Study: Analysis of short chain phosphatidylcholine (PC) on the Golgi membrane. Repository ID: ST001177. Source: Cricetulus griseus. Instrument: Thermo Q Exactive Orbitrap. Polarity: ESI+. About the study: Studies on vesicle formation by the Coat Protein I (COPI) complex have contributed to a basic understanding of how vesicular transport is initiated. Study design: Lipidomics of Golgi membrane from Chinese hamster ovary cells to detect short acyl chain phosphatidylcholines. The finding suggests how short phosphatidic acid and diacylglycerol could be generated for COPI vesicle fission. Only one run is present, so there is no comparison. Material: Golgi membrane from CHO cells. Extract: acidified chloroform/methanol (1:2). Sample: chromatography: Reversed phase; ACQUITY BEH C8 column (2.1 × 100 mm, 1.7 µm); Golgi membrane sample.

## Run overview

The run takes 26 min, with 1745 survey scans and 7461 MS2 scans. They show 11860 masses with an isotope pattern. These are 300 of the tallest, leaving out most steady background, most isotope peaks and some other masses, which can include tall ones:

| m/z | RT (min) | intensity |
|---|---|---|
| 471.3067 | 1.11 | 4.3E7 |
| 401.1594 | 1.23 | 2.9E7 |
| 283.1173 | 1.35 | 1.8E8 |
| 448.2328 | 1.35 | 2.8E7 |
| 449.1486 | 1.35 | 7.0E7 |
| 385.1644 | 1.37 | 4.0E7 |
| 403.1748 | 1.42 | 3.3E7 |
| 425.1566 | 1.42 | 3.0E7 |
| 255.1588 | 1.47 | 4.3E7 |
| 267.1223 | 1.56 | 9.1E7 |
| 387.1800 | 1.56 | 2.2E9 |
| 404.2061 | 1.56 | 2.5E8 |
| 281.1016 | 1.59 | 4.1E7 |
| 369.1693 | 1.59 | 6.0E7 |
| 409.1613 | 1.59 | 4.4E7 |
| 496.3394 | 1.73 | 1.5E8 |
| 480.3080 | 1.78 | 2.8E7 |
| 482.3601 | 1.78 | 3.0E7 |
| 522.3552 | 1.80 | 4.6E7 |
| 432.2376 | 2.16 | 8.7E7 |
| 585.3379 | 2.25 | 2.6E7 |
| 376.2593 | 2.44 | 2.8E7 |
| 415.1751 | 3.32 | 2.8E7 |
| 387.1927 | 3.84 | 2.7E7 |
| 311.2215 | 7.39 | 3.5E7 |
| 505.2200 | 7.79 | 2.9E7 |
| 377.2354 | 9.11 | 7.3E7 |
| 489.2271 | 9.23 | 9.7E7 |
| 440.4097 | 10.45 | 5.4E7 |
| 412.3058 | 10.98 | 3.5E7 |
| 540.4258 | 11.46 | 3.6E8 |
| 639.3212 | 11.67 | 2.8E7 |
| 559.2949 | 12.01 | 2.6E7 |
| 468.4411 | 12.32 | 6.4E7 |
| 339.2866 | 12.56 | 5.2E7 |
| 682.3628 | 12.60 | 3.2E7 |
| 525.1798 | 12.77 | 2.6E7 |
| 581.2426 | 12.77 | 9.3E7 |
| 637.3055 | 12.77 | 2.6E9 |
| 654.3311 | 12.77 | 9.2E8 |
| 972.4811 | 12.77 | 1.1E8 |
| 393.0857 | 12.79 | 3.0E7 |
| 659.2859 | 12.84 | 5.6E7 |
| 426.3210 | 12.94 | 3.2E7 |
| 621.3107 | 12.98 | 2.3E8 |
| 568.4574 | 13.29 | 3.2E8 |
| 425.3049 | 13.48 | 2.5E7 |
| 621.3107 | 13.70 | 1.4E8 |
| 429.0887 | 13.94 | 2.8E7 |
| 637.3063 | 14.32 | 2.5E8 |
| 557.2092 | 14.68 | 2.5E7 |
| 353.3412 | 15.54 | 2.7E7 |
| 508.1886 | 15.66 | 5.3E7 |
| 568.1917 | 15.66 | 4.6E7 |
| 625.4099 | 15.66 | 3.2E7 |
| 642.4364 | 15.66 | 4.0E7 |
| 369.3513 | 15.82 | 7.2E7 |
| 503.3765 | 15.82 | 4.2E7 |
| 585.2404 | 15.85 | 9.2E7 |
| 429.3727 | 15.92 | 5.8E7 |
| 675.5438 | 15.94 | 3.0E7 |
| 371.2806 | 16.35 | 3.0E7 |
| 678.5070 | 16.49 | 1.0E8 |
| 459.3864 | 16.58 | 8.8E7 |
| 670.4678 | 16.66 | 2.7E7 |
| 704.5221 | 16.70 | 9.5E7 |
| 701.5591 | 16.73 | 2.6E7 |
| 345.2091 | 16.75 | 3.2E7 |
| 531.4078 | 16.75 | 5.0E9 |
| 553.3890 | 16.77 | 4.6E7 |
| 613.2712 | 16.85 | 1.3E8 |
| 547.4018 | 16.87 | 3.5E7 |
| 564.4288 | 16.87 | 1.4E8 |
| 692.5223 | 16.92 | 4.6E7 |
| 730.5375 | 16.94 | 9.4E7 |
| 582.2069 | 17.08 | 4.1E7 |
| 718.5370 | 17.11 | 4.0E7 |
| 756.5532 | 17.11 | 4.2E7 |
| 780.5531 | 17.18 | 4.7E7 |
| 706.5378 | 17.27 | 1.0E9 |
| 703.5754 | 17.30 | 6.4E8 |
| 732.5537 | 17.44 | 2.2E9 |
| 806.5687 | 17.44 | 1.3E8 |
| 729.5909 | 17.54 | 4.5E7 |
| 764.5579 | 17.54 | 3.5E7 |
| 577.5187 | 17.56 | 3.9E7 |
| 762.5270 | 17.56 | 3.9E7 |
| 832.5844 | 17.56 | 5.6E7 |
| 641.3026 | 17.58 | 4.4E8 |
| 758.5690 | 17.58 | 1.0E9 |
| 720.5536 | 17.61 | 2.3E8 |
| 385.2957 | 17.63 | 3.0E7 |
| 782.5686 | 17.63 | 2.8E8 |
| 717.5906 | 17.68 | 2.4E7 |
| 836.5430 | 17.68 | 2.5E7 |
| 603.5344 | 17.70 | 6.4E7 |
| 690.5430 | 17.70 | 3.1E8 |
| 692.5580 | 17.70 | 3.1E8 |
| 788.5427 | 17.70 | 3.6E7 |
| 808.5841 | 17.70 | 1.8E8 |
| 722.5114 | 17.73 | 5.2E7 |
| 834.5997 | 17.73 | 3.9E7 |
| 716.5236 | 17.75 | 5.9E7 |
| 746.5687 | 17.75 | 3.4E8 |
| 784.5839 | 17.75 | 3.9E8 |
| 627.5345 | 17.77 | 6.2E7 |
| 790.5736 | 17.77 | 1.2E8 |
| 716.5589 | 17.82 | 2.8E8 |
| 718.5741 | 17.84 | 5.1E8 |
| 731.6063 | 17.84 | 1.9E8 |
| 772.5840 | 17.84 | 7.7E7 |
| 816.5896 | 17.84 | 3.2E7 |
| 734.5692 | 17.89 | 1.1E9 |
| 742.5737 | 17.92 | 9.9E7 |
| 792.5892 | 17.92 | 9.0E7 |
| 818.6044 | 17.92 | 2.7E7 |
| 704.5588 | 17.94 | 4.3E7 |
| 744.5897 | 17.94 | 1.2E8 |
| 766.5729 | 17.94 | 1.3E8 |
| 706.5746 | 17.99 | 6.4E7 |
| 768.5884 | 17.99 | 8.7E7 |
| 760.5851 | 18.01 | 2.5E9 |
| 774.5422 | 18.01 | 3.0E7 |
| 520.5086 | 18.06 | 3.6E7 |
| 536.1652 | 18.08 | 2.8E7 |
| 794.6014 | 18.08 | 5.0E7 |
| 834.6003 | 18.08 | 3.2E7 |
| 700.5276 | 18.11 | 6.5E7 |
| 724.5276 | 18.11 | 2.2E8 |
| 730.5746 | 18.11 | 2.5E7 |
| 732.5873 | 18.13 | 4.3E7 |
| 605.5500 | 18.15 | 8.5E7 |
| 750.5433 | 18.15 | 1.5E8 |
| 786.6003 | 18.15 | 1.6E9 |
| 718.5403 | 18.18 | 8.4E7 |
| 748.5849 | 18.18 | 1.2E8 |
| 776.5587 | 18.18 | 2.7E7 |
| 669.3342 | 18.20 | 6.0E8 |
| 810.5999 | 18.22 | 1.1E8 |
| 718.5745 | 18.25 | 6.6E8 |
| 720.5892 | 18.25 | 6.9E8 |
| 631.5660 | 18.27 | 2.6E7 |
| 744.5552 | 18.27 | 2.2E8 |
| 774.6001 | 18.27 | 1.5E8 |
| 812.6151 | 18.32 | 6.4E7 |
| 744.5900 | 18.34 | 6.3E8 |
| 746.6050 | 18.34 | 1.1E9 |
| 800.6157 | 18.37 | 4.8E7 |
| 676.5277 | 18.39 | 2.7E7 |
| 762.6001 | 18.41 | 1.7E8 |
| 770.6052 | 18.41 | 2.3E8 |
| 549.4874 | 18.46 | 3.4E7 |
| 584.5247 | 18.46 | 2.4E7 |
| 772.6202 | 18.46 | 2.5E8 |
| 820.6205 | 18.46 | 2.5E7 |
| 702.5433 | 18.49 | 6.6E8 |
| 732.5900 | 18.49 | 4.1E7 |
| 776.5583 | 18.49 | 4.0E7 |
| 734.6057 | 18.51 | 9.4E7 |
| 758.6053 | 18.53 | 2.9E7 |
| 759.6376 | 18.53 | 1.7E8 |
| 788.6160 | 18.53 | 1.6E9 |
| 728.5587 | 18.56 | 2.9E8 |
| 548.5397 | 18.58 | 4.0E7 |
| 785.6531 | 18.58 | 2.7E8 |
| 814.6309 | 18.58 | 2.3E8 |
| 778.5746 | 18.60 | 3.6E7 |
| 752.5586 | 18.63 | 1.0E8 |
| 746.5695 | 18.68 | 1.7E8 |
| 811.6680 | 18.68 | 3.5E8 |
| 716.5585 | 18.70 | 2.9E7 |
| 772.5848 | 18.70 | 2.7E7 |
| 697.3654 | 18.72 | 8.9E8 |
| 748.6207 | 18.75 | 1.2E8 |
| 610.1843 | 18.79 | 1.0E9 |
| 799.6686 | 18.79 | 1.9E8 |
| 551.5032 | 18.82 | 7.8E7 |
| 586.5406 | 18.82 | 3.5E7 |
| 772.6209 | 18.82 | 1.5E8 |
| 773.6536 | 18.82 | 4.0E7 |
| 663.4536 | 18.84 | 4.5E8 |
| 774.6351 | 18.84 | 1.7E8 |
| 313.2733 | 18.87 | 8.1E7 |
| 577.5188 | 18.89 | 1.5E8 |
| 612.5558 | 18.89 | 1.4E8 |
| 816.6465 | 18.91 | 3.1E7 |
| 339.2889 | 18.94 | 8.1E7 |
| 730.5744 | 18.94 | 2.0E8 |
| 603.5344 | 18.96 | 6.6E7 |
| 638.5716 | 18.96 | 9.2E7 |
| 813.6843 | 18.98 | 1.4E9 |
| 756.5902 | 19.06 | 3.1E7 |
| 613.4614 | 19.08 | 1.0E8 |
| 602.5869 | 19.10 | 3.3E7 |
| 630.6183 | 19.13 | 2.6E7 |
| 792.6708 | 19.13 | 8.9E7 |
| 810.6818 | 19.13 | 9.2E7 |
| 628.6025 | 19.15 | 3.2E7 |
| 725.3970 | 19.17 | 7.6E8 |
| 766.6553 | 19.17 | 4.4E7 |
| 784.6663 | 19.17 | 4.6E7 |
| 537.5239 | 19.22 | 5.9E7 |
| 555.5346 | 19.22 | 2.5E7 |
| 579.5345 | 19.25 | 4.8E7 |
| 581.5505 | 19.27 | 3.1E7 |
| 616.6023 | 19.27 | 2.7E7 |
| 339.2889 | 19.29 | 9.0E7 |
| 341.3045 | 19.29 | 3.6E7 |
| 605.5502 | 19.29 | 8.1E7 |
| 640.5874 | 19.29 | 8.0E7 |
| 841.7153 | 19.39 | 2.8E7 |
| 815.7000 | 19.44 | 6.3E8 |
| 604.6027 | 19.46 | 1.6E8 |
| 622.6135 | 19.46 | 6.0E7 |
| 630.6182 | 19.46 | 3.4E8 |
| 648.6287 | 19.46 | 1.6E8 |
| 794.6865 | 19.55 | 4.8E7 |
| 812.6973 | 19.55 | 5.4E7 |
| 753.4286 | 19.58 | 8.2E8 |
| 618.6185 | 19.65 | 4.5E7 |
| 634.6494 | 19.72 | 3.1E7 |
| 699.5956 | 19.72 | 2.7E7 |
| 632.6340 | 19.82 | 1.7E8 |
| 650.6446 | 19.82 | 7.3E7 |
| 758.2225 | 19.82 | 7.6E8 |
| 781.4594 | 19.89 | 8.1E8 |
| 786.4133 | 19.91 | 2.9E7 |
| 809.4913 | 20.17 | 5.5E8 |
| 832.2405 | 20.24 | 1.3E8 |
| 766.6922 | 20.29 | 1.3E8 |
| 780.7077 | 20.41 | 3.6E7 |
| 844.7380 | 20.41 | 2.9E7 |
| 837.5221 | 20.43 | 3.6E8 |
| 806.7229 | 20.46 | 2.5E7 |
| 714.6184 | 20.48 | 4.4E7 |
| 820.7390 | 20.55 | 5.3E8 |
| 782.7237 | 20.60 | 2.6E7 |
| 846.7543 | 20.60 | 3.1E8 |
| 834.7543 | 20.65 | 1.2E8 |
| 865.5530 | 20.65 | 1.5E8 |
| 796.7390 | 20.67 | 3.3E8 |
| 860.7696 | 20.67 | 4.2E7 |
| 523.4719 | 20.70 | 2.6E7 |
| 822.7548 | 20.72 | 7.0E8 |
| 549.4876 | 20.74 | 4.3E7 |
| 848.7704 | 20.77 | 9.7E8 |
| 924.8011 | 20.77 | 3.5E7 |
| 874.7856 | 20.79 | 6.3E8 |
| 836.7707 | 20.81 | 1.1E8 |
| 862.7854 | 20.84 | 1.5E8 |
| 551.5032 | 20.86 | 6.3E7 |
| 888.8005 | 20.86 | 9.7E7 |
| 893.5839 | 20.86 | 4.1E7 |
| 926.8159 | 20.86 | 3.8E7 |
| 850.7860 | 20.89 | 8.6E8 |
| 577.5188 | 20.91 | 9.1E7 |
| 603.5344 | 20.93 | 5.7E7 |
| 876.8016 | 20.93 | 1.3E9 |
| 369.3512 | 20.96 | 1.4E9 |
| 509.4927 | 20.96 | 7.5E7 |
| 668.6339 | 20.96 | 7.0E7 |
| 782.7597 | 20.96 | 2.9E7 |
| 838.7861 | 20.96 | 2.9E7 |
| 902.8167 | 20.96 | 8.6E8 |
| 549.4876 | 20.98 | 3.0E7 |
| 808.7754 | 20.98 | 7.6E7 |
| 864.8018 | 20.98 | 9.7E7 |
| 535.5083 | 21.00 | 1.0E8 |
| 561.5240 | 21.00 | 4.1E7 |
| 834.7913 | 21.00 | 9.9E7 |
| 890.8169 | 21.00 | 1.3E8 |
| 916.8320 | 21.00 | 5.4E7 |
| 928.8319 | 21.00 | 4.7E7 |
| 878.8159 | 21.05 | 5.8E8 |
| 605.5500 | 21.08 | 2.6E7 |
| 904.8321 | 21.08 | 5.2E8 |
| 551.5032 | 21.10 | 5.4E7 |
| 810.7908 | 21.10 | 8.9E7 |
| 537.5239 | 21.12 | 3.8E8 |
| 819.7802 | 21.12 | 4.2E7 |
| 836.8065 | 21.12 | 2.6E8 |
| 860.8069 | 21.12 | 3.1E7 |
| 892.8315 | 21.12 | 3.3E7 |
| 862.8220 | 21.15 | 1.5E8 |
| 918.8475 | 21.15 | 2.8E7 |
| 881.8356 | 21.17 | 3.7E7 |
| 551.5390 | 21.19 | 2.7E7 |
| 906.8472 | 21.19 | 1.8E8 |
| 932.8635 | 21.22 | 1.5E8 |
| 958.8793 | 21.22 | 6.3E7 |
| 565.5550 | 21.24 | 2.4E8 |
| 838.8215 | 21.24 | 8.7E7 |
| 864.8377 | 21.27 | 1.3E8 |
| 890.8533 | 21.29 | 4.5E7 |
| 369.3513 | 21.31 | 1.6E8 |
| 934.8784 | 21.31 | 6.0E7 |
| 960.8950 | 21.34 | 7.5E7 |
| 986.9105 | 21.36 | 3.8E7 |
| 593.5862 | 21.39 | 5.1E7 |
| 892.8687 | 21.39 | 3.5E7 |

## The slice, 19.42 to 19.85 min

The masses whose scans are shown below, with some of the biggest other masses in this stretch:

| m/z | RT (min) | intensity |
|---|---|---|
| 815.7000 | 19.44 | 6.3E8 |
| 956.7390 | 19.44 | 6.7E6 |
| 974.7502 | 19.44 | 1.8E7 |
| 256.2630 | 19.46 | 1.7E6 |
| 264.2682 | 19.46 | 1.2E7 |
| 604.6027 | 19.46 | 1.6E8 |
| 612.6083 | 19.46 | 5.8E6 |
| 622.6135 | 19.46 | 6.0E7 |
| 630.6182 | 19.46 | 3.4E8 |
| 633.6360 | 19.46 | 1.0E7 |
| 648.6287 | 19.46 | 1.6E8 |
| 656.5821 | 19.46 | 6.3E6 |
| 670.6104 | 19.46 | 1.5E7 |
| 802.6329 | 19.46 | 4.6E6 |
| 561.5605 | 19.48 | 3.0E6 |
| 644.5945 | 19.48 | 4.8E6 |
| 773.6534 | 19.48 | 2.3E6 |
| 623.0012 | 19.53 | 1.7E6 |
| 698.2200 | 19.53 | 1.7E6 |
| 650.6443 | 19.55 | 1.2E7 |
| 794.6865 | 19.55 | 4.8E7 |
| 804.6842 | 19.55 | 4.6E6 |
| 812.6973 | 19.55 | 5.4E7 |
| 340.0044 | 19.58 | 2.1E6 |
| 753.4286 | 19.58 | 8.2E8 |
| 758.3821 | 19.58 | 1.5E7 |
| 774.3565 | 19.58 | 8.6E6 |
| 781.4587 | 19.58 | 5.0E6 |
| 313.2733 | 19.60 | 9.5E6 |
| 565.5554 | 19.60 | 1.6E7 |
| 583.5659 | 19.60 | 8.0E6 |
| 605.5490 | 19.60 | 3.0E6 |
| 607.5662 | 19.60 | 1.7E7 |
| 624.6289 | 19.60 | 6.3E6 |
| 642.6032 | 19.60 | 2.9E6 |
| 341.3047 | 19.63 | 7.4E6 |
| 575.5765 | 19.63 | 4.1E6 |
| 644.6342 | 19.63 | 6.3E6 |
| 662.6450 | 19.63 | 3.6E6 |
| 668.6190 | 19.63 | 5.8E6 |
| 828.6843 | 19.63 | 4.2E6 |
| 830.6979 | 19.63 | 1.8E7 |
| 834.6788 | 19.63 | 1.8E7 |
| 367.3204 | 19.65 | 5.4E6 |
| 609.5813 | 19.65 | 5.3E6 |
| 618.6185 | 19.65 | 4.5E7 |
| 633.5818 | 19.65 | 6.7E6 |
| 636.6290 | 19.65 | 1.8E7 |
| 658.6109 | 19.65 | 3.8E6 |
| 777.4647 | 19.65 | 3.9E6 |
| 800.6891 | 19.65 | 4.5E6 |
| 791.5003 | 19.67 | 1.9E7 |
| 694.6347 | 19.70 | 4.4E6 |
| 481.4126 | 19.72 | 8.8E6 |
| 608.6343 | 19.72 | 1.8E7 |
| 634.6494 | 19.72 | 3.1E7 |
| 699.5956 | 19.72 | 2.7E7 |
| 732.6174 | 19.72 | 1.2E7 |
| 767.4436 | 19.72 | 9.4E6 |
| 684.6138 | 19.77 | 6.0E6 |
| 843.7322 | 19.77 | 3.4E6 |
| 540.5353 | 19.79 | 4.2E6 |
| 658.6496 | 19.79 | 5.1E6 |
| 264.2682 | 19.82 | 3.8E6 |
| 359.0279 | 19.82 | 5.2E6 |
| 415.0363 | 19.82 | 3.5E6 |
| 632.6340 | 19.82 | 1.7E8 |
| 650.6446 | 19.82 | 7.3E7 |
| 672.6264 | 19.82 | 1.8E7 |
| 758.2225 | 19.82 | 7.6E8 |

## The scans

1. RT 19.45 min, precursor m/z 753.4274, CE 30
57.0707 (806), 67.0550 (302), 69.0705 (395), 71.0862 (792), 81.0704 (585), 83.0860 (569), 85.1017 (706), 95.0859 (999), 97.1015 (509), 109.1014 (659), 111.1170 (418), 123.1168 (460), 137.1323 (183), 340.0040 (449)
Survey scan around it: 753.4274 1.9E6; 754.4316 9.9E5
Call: By mass alone: 109.1014 C8H13+, 95.0859 C7H11+, 85.1017 C6H13+, 81.0704 C6H9+, 71.0862 C5H11+.

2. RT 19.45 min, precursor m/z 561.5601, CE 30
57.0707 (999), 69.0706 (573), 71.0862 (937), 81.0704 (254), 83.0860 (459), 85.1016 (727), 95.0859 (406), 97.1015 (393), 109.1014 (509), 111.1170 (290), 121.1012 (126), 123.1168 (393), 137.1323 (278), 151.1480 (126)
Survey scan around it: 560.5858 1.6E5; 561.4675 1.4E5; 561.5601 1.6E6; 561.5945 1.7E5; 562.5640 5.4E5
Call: Best ion formula, uncertain: C38H73O2+.

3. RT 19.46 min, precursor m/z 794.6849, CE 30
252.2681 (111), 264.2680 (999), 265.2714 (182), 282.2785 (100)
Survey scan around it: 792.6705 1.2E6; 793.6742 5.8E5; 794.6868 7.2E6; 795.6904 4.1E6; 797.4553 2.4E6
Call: Composition C48H92NO7+; not identified further.

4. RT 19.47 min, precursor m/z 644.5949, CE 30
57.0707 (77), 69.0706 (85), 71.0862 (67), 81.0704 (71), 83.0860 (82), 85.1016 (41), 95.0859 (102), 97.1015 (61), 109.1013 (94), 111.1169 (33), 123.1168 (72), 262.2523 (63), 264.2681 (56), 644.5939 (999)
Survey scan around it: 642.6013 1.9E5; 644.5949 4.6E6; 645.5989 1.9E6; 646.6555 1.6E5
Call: [M+Na]+ of Cer 40:1;O2, C40H79NO3. Another ion of the same compound would help confirm this.

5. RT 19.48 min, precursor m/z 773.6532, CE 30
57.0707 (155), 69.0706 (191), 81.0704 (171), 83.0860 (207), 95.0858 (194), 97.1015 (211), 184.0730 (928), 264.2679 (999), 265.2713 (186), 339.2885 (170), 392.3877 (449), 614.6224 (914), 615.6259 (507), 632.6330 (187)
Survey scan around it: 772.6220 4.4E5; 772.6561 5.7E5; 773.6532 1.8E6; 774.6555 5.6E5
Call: Assigned product ions: 614.6224 C42H80NO+, 184.0730 C5H15NO4P+, 97.1015 C7H13+, 95.0858 C7H11+, 83.0860 C6H11+, 69.0706 C5H9+. Composition C44H90N2O6P+; not identified further. Class: Organic phosphoric acids and derivatives.

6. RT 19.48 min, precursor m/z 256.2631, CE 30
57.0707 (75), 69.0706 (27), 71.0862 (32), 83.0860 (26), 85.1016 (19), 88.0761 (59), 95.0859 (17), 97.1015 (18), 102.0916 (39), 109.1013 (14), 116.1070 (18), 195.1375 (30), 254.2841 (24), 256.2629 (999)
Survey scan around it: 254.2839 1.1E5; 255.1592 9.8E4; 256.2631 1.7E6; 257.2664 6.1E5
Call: Fragments: 102.0916 C5H12NO+, 88.0761 C4H10NO+, 57.0707 C4H9+. [M+H]+ of C16H33NO; probably Palmitamide, CCCCCCCCCCCCCCCC(N)=O or a near isomer. Class: Fatty Acyls.

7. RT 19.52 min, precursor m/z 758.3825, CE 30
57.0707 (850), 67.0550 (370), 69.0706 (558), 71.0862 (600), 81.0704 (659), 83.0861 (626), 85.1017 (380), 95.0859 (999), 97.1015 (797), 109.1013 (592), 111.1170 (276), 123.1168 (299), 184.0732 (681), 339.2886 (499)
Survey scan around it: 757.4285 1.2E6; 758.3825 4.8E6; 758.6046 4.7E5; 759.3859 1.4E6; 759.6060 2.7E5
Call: By mass alone: 97.1015 C7H13+, 95.0859 C7H11+, 83.0861 C6H11+, 81.0704 C6H9+, 71.0862 C5H11+.

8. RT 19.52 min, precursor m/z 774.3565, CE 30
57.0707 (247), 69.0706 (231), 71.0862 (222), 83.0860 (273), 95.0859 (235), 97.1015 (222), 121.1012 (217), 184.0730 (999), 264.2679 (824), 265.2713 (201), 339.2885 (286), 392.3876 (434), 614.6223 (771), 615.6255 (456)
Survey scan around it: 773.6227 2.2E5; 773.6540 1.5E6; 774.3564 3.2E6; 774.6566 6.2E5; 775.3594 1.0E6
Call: By mass alone: 97.1015 C7H13+, 95.0859 C7H11+, 83.0860 C6H11+, 71.0862 C5H11+, 69.0706 C5H9+.

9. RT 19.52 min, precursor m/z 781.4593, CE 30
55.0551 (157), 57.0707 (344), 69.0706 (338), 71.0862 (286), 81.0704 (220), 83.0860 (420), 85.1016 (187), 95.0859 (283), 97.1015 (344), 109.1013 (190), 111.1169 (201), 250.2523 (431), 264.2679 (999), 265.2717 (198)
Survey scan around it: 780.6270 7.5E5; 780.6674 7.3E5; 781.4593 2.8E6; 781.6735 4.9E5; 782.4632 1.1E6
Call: By mass alone: 97.1015 C7H13+, 95.0859 C7H11+, 83.0860 C6H11+, 71.0862 C5H11+, 69.0706 C5H9+.

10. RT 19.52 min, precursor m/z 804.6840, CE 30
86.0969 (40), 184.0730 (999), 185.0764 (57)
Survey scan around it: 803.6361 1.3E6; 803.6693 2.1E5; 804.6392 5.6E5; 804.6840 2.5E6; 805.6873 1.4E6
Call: Lipid: PC O-38:0 (C46H94NO7P, [M+H]+).

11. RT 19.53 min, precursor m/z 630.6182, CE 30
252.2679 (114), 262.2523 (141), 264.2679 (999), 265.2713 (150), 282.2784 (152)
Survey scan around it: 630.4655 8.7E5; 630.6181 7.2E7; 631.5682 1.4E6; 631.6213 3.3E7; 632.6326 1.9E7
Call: The fragments point to ceramide: Cer 18:1;O2/24:1, C42H81NO3, [M+H-H2O]+.

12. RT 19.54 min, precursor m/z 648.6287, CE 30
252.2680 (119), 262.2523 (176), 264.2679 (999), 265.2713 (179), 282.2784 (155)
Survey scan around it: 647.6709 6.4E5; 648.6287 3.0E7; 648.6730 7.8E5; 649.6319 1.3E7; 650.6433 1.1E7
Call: Appears at about the same time as scan 11, and the two masses fit one molecule, C42H81NO3, as [M+H-H2O]+ there and [M+H]+ here. Cer 18:1;O2/24:1, C42H81NO3, [M+H]+; ceramide by its class-specific fragments. Double-bond positions are not determined.

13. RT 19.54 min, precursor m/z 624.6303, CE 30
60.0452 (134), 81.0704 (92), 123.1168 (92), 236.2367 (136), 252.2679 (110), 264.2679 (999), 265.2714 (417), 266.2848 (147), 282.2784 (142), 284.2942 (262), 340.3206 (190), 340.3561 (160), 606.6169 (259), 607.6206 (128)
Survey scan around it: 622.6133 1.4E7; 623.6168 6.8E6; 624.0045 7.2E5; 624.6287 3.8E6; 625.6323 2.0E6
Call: By mass alone: 81.0704 C6H9+.

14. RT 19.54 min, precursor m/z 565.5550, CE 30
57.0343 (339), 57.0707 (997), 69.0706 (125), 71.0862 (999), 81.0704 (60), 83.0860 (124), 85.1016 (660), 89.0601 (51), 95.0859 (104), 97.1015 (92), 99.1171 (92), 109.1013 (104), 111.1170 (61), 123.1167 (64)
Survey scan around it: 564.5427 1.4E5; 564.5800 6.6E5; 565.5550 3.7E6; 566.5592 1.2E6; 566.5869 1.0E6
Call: Best ion formula, uncertain: C37H73O3+.

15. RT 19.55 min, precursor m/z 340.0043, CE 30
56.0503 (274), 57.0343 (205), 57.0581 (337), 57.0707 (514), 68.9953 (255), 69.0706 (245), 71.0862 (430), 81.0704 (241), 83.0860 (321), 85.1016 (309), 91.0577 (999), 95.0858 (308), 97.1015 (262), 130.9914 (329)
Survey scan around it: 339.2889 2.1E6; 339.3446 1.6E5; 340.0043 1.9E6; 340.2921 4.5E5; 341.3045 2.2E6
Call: By mass alone: 97.1015 C7H13+, 95.0858 C7H11+, 85.1016 C6H13+, 83.0860 C6H11+, 71.0862 C5H11+. The spectrum may be mixed.

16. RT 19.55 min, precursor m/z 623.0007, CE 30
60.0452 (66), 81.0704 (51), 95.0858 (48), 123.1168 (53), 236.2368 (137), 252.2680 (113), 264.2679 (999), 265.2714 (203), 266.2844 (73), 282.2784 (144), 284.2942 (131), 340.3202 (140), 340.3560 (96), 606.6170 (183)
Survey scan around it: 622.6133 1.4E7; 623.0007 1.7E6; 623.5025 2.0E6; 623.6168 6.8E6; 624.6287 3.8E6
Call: By mass alone: 81.0704 C6H9+. The spectrum may be mixed.

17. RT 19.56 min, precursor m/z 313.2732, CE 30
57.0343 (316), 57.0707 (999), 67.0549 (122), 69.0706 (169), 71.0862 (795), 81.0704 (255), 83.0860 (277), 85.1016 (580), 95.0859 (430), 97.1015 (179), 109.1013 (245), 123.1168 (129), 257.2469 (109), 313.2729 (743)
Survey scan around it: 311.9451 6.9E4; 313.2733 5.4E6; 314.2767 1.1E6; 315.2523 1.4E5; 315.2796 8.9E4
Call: Composition C19H37O3+; not identified further. Class: Glycerolipids. May be an in-source fragment.

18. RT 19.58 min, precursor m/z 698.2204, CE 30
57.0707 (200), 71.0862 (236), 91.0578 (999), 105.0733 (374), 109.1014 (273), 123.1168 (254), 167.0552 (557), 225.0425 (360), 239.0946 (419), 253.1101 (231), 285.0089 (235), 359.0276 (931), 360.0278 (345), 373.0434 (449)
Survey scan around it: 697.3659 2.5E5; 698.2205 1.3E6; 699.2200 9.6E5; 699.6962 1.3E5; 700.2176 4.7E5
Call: By mass alone: 109.1014 C8H13+, 71.0862 C5H11+.

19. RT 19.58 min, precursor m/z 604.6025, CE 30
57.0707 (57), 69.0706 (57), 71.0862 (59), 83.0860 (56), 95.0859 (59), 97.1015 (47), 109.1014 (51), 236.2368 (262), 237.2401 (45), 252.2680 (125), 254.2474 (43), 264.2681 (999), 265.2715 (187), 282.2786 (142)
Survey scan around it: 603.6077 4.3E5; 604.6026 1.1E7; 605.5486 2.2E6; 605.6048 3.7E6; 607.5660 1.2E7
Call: ceramide; Cer 18:1;O2/22:0; C40H79NO3; [M+H-H2O]+.

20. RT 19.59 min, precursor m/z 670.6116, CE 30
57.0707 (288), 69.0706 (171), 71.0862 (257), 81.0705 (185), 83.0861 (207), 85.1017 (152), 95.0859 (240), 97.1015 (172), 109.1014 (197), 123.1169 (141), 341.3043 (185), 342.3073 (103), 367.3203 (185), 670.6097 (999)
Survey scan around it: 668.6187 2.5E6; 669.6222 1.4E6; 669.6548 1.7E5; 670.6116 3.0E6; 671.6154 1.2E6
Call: Probably Cer 42:2;O2, C42H81NO3, as [M+Na]+. Another ion of the same compound would help confirm this.

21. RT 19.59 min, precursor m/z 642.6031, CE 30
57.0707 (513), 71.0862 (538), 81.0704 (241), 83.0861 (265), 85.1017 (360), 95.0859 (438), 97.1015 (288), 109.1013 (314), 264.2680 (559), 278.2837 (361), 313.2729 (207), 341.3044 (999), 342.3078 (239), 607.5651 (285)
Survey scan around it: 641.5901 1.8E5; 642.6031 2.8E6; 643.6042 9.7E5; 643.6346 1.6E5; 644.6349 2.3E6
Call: diacylglycerol; DG 18:0_18:0; C39H76O5; [M+NH4]+.

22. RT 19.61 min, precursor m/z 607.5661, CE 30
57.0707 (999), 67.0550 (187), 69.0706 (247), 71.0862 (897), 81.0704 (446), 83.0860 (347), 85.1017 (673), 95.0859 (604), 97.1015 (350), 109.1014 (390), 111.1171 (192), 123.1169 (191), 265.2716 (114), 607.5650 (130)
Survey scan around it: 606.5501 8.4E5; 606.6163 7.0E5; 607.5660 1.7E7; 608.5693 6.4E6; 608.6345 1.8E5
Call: Elutes with scan 21, and together they fit one molecule, C39H76O5, as [M+NH4]+ there and [M+H-H2O]+ here. So this ion is probably C39H75O4+.

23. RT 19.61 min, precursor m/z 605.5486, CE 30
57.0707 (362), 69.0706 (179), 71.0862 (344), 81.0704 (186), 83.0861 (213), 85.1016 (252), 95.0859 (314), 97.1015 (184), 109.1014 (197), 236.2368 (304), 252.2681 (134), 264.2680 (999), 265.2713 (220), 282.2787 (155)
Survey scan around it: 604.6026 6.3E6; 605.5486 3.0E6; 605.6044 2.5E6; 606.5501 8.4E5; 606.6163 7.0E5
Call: Composition C37H74NaO4+; not identified further. Class: Glycerolipids. Another ion of the same compound would help confirm this. The spectrum may be mixed.

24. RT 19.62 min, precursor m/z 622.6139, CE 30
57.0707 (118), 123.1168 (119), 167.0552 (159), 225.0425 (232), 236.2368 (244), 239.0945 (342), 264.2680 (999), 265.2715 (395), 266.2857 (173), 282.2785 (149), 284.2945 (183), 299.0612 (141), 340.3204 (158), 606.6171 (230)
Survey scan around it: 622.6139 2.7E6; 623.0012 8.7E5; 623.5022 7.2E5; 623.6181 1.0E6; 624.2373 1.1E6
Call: Appears at about the same time as scan 4, and the two masses fit one molecule, C40H79NO3, as [M+Na]+ there and [M+H]+ here. Lipid: Cer 18:1;O2/22:0 (C40H79NO3, [M+H]+).

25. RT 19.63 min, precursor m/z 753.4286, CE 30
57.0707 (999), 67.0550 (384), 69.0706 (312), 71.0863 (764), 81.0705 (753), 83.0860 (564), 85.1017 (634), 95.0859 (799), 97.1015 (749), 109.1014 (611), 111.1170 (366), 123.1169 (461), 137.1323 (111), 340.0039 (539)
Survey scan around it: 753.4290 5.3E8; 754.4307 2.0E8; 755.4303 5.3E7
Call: By mass alone: 97.1015 C7H13+, 95.0859 C7H11+, 85.1017 C6H13+, 81.0705 C6H9+, 71.0863 C5H11+.

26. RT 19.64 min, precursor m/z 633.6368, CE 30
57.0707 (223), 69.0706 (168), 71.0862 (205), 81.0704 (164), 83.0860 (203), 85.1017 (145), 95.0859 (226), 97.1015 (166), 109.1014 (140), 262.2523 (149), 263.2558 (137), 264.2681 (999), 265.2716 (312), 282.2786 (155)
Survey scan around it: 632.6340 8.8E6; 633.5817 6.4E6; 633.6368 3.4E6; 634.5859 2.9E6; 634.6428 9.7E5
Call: By mass alone: 97.1015 C7H13+, 95.0859 C7H11+, 83.0860 C6H11+, 71.0862 C5H11+, 69.0706 C5H9+. The spectrum may be mixed.

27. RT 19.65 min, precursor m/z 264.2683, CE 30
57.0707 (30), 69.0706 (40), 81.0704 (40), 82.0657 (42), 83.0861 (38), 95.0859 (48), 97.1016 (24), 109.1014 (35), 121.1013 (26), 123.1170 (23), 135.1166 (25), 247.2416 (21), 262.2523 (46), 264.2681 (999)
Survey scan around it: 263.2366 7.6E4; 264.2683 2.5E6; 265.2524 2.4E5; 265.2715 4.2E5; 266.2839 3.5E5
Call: Appears at about the same time as scan 19, whose fragments include this mass, so it may be a piece formed before the scan. From this scan alone: Composition C18H34N+; not identified further. May be an in-source fragment.

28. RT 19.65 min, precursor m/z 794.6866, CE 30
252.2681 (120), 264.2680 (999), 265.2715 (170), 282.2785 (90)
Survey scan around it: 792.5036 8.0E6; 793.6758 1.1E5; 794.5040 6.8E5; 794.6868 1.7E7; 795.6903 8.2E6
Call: Composition C48H92NO7+; not identified further.

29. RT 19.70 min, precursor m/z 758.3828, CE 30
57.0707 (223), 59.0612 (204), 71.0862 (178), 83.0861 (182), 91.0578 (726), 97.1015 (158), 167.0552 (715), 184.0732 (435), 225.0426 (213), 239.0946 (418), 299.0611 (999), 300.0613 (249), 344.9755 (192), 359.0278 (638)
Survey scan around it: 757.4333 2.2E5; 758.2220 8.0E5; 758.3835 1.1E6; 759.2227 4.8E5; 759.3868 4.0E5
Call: By mass alone: 97.1015 C7H13+, 83.0861 C6H11+, 71.0862 C5H11+. The spectrum may be mixed.

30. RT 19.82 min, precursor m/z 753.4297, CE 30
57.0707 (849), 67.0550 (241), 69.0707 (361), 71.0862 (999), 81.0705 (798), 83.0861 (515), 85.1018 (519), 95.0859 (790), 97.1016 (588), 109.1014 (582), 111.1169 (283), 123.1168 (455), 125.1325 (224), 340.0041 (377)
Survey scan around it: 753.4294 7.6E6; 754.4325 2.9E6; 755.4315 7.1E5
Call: By mass alone: 109.1014 C8H13+, 97.1016 C7H13+, 95.0859 C7H11+, 81.0705 C6H9+, 71.0862 C5H11+.

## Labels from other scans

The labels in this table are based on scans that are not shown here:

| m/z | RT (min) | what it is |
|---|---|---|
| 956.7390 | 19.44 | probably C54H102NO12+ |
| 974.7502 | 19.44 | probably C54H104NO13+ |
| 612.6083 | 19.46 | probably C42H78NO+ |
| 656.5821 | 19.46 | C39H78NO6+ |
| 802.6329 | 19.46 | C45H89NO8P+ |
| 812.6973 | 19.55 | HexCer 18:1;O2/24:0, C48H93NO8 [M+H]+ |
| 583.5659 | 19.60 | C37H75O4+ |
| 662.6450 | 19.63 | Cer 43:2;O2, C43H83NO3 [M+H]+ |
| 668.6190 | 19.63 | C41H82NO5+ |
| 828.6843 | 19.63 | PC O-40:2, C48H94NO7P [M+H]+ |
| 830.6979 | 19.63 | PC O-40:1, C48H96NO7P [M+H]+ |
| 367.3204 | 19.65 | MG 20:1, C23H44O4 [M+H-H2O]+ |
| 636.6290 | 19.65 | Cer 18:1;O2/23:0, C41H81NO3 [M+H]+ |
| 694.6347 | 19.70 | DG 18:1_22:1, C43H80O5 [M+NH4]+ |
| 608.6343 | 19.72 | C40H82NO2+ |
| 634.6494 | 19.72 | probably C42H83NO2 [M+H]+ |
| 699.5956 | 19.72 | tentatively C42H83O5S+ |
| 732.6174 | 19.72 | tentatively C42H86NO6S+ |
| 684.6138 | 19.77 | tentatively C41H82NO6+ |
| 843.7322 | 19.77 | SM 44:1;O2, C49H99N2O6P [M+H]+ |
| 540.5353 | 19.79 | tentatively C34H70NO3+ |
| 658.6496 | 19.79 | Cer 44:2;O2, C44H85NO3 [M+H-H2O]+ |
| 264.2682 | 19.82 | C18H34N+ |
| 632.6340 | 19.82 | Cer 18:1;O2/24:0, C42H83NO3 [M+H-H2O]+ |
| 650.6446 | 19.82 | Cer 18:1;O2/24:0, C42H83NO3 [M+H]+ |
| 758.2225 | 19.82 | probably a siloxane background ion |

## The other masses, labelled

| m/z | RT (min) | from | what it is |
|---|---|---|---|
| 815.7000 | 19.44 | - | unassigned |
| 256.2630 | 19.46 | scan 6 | likely Palmitamide or an isomer, C16H33NO [M+H]+, usually a lab contaminant |
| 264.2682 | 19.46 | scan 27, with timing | C18H34N+, probably an in-source fragment of the molecule that gives 604.6027 (Cer 18:1;O2/22:0) |
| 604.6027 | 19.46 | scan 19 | Cer 18:1;O2/22:0, C40H79NO3 [M+H-H2O]+ |
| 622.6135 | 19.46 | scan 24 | Cer 18:1;O2/22:0, C40H79NO3 [M+H]+ |
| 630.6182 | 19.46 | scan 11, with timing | probably [M+H-H2O]+ of the molecule that gives 648.6287 (Cer 18:1;O2/24:1) |
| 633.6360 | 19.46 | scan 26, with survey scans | probably an isotope peak of 630.6182 |
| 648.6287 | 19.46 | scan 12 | Cer 18:1;O2/24:1, C42H81NO3 [M+H]+ |
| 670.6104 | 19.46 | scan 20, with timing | probably [M+Na]+ of the molecule that gives 648.6287 (Cer 18:1;O2/24:1) |
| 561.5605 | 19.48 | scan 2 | tentatively C38H73O2+ |
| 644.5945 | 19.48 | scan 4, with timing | probably [M+Na]+ of the molecule that gives 622.6135 (Cer 18:1;O2/22:0) |
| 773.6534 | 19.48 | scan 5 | C44H90N2O6P+ |
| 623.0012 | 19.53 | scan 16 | unassigned |
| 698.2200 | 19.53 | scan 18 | unassigned |
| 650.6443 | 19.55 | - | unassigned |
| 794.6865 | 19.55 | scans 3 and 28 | probably C48H92NO7+ |
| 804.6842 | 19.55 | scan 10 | PC O-38:0, C46H94NO7P [M+H]+ |
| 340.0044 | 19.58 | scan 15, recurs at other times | unassigned (perhaps background, or a peak's tail) |
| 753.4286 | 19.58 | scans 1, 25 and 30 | unassigned |
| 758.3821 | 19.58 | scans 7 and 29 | unassigned |
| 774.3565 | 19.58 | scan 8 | unassigned |
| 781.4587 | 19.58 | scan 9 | unassigned |
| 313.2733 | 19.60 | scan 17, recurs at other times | C19H37O3+ (perhaps background, or a peak's tail) |
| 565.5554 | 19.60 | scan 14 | tentatively C37H73O3+ |
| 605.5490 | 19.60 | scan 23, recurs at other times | probably C37H74NaO4+ (the spectrum may be mixed) (perhaps background, or a peak's tail) |
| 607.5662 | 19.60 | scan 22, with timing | probably [M+H-H2O]+ of the molecule that gives 642.6032 (DG 18:0_18:0) |
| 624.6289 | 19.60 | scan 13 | unassigned |
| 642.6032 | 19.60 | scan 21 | DG 18:0_18:0, C39H76O5 [M+NH4]+ |
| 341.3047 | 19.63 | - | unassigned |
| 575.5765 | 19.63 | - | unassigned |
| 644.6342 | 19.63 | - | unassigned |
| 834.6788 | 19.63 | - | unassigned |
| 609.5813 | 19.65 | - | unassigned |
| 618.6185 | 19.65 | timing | probably [M+H-H2O]+ of the molecule that gives 636.6290 (Cer 18:1;O2/23:0) |
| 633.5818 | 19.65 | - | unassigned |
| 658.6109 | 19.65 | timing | probably [M+Na]+ of the molecule that gives 636.6290 (Cer 18:1;O2/23:0) |
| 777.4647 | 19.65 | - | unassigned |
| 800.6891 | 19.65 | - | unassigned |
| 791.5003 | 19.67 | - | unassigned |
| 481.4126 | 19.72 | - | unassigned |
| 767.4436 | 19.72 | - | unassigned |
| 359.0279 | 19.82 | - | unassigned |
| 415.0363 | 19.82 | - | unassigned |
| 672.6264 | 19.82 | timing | probably [M+Na]+ of the molecule that gives 650.6446 (Cer 18:1;O2/24:0) |

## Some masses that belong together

- At 19.46 min, 3 masses probably come from one molecule, Cer 18:1;O2/24:1 (C42H81NO3): 648.6287 [M+H]+, 670.6104 [M+Na]+ and 630.6182 [M+H-H2O]+.
- At 19.46 min, 2 masses probably come from one molecule, Cer 18:1;O2/22:0 (C40H79NO3): 622.6135 [M+H]+ and 644.5945 [M+Na]+.
- At 19.46 min, 2 masses probably come from one molecule, Cer 18:1;O2/22:0 (C40H79NO3): 604.6027 [M+H-H2O]+ and 264.2682 fragment.
- At 19.60 min, 2 masses probably come from one molecule, DG 18:0_18:0 (C39H76O5): 642.6032 [M+NH4]+ and 607.5662 [M+H-H2O]+.
- At 19.65 min, 3 masses probably come from one molecule, Cer 18:1;O2/23:0 (C41H81NO3): 636.6290 [M+H]+, 658.6109 [M+Na]+ and 618.6185 [M+H-H2O]+.
- At 19.82 min, 2 masses probably come from one molecule, Cer 18:1;O2/24:0 (C42H83NO3): 650.6446 [M+H]+ and 672.6264 [M+Na]+.